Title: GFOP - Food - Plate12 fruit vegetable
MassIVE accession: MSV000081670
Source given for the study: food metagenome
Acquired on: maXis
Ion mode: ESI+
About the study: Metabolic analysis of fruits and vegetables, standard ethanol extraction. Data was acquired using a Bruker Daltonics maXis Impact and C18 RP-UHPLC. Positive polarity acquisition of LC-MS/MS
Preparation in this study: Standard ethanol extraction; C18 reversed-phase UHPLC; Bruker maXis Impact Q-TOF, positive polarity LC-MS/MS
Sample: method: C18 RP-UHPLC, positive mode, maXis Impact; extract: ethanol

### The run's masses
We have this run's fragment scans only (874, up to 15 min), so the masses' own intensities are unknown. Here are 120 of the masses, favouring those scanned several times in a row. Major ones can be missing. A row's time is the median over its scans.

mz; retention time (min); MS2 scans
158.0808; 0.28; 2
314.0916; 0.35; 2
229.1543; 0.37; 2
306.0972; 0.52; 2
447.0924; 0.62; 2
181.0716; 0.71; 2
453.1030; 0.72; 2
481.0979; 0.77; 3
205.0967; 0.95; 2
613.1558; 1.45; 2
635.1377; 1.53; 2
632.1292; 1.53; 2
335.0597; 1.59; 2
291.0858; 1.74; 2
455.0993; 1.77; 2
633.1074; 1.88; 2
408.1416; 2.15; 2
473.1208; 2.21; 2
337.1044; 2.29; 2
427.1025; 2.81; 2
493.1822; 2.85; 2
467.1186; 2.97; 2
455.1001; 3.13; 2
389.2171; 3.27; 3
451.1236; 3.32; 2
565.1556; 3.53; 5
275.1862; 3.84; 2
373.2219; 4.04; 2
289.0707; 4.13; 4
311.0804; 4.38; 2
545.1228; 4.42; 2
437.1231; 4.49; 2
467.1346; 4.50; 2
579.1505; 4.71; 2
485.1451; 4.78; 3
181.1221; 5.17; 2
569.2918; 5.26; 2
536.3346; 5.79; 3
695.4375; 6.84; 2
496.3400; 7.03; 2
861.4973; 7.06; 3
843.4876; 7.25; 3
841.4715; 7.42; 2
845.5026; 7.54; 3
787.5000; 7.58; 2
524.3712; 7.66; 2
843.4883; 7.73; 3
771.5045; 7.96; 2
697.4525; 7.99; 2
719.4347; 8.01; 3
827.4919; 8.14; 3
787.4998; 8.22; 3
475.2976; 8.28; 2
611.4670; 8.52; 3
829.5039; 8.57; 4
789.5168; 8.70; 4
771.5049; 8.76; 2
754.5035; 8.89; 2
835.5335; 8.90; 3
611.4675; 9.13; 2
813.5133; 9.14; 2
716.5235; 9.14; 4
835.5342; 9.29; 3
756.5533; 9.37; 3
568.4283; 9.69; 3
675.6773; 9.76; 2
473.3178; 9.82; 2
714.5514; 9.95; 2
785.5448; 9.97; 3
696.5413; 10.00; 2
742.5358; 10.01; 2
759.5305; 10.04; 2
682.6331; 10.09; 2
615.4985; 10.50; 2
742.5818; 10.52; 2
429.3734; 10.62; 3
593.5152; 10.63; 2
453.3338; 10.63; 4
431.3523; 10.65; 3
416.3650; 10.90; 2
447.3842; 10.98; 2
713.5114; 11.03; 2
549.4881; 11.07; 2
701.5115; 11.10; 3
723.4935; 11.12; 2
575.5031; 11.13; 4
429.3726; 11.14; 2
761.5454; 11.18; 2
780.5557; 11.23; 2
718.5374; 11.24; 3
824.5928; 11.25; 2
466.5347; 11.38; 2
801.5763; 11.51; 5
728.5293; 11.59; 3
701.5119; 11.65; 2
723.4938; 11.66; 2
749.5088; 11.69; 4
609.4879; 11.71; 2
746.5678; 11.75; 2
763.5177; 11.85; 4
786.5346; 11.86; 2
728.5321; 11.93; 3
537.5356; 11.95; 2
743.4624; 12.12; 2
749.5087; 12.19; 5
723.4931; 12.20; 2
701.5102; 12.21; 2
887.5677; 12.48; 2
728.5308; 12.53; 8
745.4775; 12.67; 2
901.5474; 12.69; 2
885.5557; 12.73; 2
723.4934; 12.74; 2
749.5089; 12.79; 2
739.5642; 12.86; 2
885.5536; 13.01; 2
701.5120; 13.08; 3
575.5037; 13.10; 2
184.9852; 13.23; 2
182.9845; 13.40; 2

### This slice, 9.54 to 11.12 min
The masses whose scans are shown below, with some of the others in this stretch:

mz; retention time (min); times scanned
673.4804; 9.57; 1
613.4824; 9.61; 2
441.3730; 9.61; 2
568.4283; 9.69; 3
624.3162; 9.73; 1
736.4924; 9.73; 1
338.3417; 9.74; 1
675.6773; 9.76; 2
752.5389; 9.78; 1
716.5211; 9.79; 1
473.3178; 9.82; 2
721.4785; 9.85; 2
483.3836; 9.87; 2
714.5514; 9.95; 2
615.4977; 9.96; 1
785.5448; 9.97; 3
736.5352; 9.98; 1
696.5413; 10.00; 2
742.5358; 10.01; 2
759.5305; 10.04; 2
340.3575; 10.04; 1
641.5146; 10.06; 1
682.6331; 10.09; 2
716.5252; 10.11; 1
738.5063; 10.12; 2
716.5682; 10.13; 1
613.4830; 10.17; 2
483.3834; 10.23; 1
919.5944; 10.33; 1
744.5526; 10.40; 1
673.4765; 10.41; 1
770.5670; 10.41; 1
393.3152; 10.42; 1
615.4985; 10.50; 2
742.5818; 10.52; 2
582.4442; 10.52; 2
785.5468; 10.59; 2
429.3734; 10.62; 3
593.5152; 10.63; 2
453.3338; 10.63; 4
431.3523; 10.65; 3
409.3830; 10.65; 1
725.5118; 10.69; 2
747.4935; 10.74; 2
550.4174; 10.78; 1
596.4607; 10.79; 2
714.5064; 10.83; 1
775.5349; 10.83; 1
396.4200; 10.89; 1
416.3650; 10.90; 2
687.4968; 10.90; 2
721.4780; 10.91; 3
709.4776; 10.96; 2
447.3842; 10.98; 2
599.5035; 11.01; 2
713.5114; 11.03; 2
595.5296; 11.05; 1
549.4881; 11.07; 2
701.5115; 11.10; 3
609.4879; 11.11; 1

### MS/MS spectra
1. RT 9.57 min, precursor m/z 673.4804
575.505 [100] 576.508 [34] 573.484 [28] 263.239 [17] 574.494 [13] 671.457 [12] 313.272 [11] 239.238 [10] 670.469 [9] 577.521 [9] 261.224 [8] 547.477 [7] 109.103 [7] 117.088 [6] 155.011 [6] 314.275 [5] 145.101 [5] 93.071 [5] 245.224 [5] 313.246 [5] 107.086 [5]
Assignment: Mass differences fit H3PO4 to 575.505. By mass alone: 145.101 C11H13+. No formula scored well. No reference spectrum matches.

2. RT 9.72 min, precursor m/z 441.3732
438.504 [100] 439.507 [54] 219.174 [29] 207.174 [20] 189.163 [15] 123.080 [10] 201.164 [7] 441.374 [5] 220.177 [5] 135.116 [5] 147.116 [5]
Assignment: Ion C30H49O2+, likely [M+H]+ of C30H48O2; structure open. Much of the strong signal is not assigned to this ion.

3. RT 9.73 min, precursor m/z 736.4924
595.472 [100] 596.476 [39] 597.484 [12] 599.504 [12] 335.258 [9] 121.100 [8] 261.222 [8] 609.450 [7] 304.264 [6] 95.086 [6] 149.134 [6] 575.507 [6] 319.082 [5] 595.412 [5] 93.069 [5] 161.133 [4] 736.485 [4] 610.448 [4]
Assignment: Lipid: PE 36:6 (C41H70NO8P, [M+H]+).
Annotated peaks: 93.069 C7H9+; 95.086 C7H11+; 121.100 C9H13+; 261.222 C18H29O+; 304.264 C20H34NO+; 335.258 C21H35O3+; 595.412 C34H60O6P+; 595.472 C39H63O4+; 597.484 C39H65O4+; 599.504 C39H67O4+; 610.448 C38H60NO5+; 736.485 C41H71NO8P+ precursor

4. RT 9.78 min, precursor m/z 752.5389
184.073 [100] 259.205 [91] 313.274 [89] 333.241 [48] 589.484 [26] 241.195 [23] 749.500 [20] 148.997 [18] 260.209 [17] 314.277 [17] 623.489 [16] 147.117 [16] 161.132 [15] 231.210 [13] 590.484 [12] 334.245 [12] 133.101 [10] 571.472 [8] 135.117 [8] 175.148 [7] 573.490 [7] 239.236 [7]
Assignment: By mass alone: 161.132 C12H17+, 147.117 C11H15+, 135.117 C10H15+, 133.101 C10H13+. No formula scored well. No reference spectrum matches.

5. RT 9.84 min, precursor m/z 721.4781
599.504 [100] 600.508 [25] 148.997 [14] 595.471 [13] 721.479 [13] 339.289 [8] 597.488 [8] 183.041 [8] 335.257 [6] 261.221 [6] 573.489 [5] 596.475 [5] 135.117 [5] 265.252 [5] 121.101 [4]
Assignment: Ion formula probably C39H71NaO8P+.

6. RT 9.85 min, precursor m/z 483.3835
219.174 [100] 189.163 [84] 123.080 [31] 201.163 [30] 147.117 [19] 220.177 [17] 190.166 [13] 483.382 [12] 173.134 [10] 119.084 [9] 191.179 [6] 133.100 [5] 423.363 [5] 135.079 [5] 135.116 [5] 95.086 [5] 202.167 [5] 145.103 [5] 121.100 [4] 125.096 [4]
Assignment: Ion C32H51O3+, likely [M+H]+ of C32H50O3; structure open. Confidence 0.79.
Annotated peaks: 119.084 C9H11+; 121.100 C9H13+; 123.080 C8H11O+; 125.096 C8H13O+; 133.100 C10H13+; 135.116 C10H15+; 147.117 C11H15+; 189.163 C14H21+; 191.179 C14H23+; 201.163 C15H21+; 219.174 C15H23O+; 423.363 C30H47O+; 483.382 C32H51O3+ precursor

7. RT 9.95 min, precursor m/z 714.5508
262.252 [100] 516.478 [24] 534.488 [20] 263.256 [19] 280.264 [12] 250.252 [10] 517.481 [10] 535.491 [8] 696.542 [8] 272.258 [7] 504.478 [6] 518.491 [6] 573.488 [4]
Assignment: Tentatively the lipid HexCer 34:2;O3 (C40H75NO9, [M+H]+). Confidence 0.53.
Annotated peaks: 250.252 C17H32N+; 262.252 C18H32N+; 272.258 C16H34NO2+; 280.264 C18H34NO+; 504.478 C33H62NO2+; 516.478 C34H62NO2+; 518.491 C34H64NO2+; 534.488 C34H64NO3+; 573.488 C37H65O4+; 696.542 C40H74NO8+

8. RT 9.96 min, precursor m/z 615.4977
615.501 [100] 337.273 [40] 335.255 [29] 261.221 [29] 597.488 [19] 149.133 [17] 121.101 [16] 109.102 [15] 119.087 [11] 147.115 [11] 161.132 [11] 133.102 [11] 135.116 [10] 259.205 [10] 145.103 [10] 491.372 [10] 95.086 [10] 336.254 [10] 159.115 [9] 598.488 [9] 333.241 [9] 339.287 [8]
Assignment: Mass differences fit H2O to 597.488. By mass alone: 161.132 C12H17+, 135.116 C10H15+, 121.101 C9H13+, 109.102 C8H13+, 95.086 C7H11+. No formula scored well. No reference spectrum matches.

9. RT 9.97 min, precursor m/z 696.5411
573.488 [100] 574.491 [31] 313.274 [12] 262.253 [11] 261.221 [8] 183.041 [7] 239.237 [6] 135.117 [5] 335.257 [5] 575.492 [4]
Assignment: Elutes with scan 7, and the two masses fit one molecule, C40H75NO9, as [M+H]+ there and [M+H-H2O]+ here. That would make the ion C40H74NO8+.
Annotated peaks: 135.117 C10H15+; 239.237 C16H31O+; 261.221 C18H29O+; 262.253 C18H32N+; 313.274 C19H37O3+; 335.257 C21H35O3+; 573.488 C37H65O4+

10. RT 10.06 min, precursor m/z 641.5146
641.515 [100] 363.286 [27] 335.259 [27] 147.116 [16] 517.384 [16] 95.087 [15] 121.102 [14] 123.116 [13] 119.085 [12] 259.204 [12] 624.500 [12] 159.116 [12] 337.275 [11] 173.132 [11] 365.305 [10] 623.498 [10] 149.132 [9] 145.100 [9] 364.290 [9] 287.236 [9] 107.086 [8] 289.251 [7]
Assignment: By mass alone: 173.132 C13H17+, 149.132 C11H17+, 147.116 C11H15+, 123.116 C9H15+, 121.102 C9H13+, 119.085 C9H11+. No formula scored well. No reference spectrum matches.

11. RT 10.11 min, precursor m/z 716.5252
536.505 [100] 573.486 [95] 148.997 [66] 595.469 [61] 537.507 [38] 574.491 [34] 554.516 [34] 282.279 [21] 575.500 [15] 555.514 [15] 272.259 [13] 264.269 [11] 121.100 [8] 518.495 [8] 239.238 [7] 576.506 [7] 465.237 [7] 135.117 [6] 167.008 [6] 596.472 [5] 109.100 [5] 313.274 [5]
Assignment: By mass alone: 135.117 C10H15+, 121.100 C9H13+. No formula scored well. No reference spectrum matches.

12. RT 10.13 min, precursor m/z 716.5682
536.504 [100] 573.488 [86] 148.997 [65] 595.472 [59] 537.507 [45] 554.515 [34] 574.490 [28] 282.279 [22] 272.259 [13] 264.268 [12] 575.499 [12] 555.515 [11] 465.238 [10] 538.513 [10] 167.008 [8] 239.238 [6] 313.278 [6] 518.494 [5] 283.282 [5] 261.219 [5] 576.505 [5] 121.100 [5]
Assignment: Ion formula probably C40H78NO9+. Confidence 0.86.
Annotated peaks: 264.268 C18H34N+; 272.259 C16H34NO2+; 282.279 C18H36NO+; 518.494 C34H64NO2+; 536.504 C34H66NO3+; 554.515 C34H68NO4+; 573.488 C37H65O4+; 575.499 C37H67O4+

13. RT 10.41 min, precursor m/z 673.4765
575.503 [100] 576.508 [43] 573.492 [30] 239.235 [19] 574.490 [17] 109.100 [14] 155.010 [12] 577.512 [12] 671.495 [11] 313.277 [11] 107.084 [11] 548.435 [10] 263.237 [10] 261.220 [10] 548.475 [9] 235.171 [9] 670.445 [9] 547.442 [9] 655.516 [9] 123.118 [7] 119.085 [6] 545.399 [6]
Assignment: By mass alone: 119.085 C9H11+, 109.100 C8H13+. No formula scored well. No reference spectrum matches.

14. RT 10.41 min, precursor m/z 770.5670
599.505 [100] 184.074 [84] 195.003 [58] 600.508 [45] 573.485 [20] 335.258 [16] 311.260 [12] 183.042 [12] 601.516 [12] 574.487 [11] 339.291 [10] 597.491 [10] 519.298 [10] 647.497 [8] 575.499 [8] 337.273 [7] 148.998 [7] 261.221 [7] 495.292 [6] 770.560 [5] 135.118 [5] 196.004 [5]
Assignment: Ion formula probably C43H81NO8P+. Confidence 0.61.
Annotated peaks: 183.042 C5H12O5P+; 261.221 C18H29O+; 311.260 C22H33N+•; 335.258 C21H35O3+; 337.273 C21H37O3+; 339.291 C24H37N+•; 573.485 C37H65O4+; 601.516 C39H69O4+; 647.497 C36H72O7P+; 770.560 C43H81NO8P+ precursor

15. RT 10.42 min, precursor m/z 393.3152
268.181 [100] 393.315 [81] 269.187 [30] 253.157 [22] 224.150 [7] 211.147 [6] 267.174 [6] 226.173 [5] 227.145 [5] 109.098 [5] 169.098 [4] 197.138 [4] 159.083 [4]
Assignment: Ranked ion formulas (unconfirmed): C28H41O+, score 0.86. Assuming C28H41O+: assigned ions: 267.174 C19H23O+, 253.157 C18H21O+, 211.147 C16H19+. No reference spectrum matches.

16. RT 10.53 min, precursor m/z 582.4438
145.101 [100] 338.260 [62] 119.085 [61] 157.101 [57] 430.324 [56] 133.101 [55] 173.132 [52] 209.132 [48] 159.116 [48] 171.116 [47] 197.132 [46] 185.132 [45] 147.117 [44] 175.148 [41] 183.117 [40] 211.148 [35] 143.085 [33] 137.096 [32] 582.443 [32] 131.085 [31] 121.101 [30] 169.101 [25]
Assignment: By mass alone: 173.132 C13H17+, 171.116 C13H15+, 169.101 C13H13+, 159.116 C12H15+, 157.101 C12H13+, 147.117 C11H15+, 145.101 C11H13+, 143.085 C11H11+, 133.101 C10H13+, 131.085 C10H11+, 121.101 C9H13+, 119.085 C9H11+. No formula scored well. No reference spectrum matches.

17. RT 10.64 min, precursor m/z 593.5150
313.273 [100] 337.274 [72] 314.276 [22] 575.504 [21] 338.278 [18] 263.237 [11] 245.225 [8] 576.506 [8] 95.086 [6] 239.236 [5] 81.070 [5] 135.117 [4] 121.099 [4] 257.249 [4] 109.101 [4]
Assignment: Ion formula probably C37H69O5+.
Annotated peaks: 81.070 C6H9+; 95.086 C7H11+; 109.101 C8H13+; 135.117 C10H15+; 239.236 C16H31O+; 245.225 C18H29+; 263.237 C18H31O+; 313.273 C19H37O3+; 337.274 C21H37O3+; 575.504 C37H67O4+

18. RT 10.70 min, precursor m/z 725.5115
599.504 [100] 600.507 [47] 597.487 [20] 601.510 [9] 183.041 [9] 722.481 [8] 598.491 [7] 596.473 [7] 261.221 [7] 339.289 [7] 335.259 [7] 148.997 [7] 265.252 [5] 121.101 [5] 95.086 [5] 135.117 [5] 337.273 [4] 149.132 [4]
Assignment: Ion C41H74O8P+, likely [M+H]+ of C41H73O8P; structure open. Confidence 0.95.
Annotated peaks: 95.086 C7H11+; 121.101 C9H13+; 135.117 C10H15+; 149.132 C11H17+; 183.041 C5H12O5P+; 261.221 C18H29O+; 265.252 C18H33O+; 335.259 C21H35O3+; 337.273 C21H37O3+; 339.289 C21H39O3+; 599.504 C39H67O4+

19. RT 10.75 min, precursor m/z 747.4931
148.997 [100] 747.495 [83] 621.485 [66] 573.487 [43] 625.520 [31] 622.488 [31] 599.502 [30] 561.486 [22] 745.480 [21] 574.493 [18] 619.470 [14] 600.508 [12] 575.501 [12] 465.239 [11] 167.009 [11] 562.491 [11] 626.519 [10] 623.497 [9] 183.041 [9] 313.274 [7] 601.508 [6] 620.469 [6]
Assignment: [M+Na]+ of C41H73O8P; probably CCCCCC=CCC=CCCCCCCCC(=O)OCC(COP(=O)(O)OCC)OC(=O)CCCCCCCC=CCC=CCCCCC or a near isomer. Confidence 0.90. Class: Glycerophospholipids.
Annotated peaks: 148.997 C2H7NaO4P+; 313.274 C19H37O3+; 623.497 C39H68NaO4+; 747.495 C41H73NaO8P+ precursor
Chance of each structure for C41H73O8P [M+Na]+: CCCCCC=CCC=CCCCCCCCC(=O)OCC(COP(=O)(O)OCC)OC(=O)CCCCCCCC=CCC=CCCCCC 0.17; CCCCCC=CCC=CCC=CCC=CCCCC(=O)OC(COC(=O)CCCCCCCCCCCCCCC)COP(=O)(O)OCC 0.12; CCC=CCC=CCC=CCC=CCCC(=O)OC(COC(=O)CCCCCCCCCCCCCCCCCCC)COP(=O)(O)OCC 0.06; not listed 0.65

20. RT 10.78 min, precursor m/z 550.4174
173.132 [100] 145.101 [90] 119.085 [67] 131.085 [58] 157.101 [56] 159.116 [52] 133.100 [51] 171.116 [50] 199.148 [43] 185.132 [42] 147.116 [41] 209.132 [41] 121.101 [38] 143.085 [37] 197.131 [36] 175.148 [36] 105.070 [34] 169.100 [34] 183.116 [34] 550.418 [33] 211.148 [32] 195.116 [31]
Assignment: By mass alone: 173.132 C13H17+, 171.116 C13H15+, 169.100 C13H13+, 159.116 C12H15+, 157.101 C12H13+, 147.116 C11H15+, 145.101 C11H13+, 143.085 C11H11+, 133.100 C10H13+, 131.085 C10H11+, 121.101 C9H13+, 119.085 C9H11+, 105.070 C8H9+. No formula scored well. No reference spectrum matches.

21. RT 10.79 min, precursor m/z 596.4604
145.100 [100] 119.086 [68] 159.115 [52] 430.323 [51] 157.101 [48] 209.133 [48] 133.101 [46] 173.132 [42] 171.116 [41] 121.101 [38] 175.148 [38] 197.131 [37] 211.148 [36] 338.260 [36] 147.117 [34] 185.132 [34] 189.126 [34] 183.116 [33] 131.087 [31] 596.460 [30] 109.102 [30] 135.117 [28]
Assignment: By mass alone: 173.132 C13H17+, 171.116 C13H15+, 157.101 C12H13+, 147.117 C11H15+, 145.100 C11H13+, 135.117 C10H15+, 133.101 C10H13+, 121.101 C9H13+, 119.086 C9H11+, 109.102 C8H13+. No formula scored well. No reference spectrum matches.

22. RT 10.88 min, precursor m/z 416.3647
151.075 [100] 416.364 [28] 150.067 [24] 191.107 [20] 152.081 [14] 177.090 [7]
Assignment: Ranked ion formulas (unconfirmed): C24H51NO2P+, score 0.15. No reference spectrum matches.

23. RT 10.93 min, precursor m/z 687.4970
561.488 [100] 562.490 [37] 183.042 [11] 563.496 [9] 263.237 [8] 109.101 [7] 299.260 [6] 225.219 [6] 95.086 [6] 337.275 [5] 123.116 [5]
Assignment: [M+H]+ of C38H71O8P; probably CCCCCC=CCC=CCCCCCCCC(=O)OC(COC(=O)CCCCCCCCCCCCCC)COP(=O)(O)OCC or a near isomer. Confidence 0.76. Class: Glycerophospholipids.
Annotated peaks: 95.086 C7H11+; 109.101 C8H13+; 123.116 C9H15+; 183.042 C5H12O5P+; 263.237 C18H31O+; 561.488 C36H65O4+

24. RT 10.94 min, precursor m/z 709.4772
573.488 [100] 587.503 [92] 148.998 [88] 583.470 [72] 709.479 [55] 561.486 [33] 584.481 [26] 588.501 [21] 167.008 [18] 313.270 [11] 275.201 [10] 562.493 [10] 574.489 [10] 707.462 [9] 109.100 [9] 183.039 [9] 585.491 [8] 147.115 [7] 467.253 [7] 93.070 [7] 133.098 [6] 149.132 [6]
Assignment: Comes out with scan 23, and the two masses fit one molecule, C38H71O8P, as [M+H]+ there and [M+Na]+ here. [M+Na]+ of C38H71O8P; probably CCCCCC=CCC=CCCCCCCCC(=O)OC(COC(=O)CCCCCCCCCCCCCC)COP(=O)(O)OCC or a near isomer. Another ion of the same compound would help confirm this. Confidence 0.74.
Annotated peaks: 93.070 C7H9+; 148.998 C2H7NaO4P+; 149.132 C11H17+; 167.008 C2H9NaO5P+; 275.201 C18H27O2+; 467.253 C23H41NaO6P+; 573.488 C37H65O4+; 709.479 C38H71NaO8P+ precursor

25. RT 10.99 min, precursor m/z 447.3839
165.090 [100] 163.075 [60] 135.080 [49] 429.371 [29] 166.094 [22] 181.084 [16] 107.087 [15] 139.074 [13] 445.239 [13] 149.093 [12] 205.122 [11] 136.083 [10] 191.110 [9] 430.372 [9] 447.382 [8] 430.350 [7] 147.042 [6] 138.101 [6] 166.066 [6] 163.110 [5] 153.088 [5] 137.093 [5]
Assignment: Ranked ion formulas (unconfirmed): C29H51O3+, score 0.94. Assuming C29H51O3+: fragment formulas: 429.371 C29H49O2+, 205.122 C13H17O2+, 165.090 C10H13O2+, 163.110 C11H15O+, 163.075 C10H11O2+, 135.080 C9H11O+. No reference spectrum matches.

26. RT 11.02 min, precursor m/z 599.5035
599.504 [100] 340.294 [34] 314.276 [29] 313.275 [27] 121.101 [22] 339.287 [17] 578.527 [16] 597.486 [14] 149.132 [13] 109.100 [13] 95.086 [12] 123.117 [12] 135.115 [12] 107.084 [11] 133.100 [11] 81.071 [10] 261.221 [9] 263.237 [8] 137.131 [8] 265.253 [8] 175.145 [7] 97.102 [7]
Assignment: Ion formula probably C39H67O4+.

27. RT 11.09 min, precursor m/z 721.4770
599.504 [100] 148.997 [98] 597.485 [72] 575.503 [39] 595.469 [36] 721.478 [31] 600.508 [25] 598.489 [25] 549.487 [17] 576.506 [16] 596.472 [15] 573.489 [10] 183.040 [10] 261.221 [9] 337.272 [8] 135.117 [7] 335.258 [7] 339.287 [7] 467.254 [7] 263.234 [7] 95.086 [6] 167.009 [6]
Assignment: Ion formula probably C39H71NaO8P+. Confidence 0.88.
Annotated peaks: 135.117 C10H15+; 148.997 C2H7NaO4P+; 261.221 C18H29O+; 263.234 C16H32NaO+; 335.258 C21H35O3+; 337.272 C21H37O3+; 339.287 C19H40NaO3+; 573.489 C37H65O4+; 575.503 C37H67O4+; 597.485 C37H66NaO4+; 721.478 C39H71NaO8P+ precursor

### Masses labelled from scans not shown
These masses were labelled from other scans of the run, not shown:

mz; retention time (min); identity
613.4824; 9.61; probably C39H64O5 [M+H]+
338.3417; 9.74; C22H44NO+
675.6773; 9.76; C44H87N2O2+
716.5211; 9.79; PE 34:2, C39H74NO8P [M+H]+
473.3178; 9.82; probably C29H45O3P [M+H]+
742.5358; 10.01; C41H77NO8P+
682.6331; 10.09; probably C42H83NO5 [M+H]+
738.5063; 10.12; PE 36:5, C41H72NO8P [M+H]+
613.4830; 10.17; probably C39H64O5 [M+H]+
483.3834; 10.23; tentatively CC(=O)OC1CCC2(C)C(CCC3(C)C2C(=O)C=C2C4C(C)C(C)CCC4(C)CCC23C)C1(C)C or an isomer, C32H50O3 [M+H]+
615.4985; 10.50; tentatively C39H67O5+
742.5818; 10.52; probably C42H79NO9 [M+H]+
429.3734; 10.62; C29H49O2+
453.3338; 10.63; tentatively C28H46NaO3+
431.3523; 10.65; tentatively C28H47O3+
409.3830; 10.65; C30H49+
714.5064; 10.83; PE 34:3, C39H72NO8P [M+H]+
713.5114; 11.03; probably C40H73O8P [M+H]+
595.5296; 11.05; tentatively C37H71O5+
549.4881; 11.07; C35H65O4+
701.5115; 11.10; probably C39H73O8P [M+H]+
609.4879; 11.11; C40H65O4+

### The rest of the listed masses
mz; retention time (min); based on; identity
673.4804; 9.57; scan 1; unassigned
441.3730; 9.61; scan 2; probably C30H48O2 [M+H]+ (the spectrum may be mixed)
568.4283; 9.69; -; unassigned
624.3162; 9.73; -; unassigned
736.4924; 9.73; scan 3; PE 36:6, C41H70NO8P [M+H]+
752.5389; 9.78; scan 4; unassigned
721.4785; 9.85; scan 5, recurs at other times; tentatively C39H71NaO8P+ (perhaps background, or a peak's tail)
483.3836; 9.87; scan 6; probably C32H50O3 [M+H]+
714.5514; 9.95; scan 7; tentatively HexCer 34:2;O3, C40H75NO9 [M+H]+
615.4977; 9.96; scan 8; unassigned
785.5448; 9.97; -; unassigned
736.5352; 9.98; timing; probably [M+Na]+ of the molecule that gives 714.5514 (tentatively HexCer 34:2;O3)
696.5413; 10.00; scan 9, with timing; probably [M+H-H2O]+ of the molecule that gives 714.5514 (tentatively HexCer 34:2;O3)
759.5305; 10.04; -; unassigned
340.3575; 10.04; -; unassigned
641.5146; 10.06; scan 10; unassigned
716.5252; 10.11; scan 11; unassigned
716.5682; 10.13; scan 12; tentatively C40H78NO9+
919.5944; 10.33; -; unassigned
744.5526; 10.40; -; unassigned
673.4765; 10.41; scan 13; unassigned
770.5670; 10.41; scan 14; tentatively C43H81NO8P+
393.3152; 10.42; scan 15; unassigned
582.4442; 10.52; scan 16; unassigned
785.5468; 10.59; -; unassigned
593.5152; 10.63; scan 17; tentatively C37H69O5+
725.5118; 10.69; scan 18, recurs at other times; probably C41H73O8P [M+H]+ (perhaps background, or a peak's tail)
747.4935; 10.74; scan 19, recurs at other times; likely CCCCCC=CCC=CCCCCCCCC(=O)OCC(COP(=O)(O)OCC)OC(=O)CCCCCCCC=CCC=CCCCCC or an isomer, C41H73O8P [M+Na]+ (perhaps background, or a peak's tail)
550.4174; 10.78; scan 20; unassigned
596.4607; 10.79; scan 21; unassigned
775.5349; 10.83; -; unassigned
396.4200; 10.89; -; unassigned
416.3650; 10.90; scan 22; unassigned
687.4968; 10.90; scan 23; likely CCCCCC=CCC=CCCCCCCCC(=O)OC(COC(=O)CCCCCCCCCCCCCC)COP(=O)(O)OCC or an isomer, C38H71O8P [M+H]+
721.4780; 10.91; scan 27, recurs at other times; tentatively C39H71NaO8P+ (perhaps background, or a peak's tail)
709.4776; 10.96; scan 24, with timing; probably [M+Na]+ of the molecule that gives 687.4968 (C38H71O8P)
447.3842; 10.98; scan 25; unassigned
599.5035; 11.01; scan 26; tentatively C39H67O4+

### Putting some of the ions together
- At 9.95 min, 3 masses probably come from one molecule, tentatively HexCer 34:2;O3 (C40H75NO9): 714.5514 [M+H]+, 736.5352 [M+Na]+ and 696.5413 [M+H-H2O]+.
- At 10.90 min, 2 masses probably come from one molecule, likely CCCCCC=CCC=CCCCCCCCC(=O)OC(COC(=O)CCCCCCCCCCCCCC)COP(=O)(O)OCC or an isomer (C38H71O8P): 687.4968 [M+H]+ and 709.4776 [M+Na]+.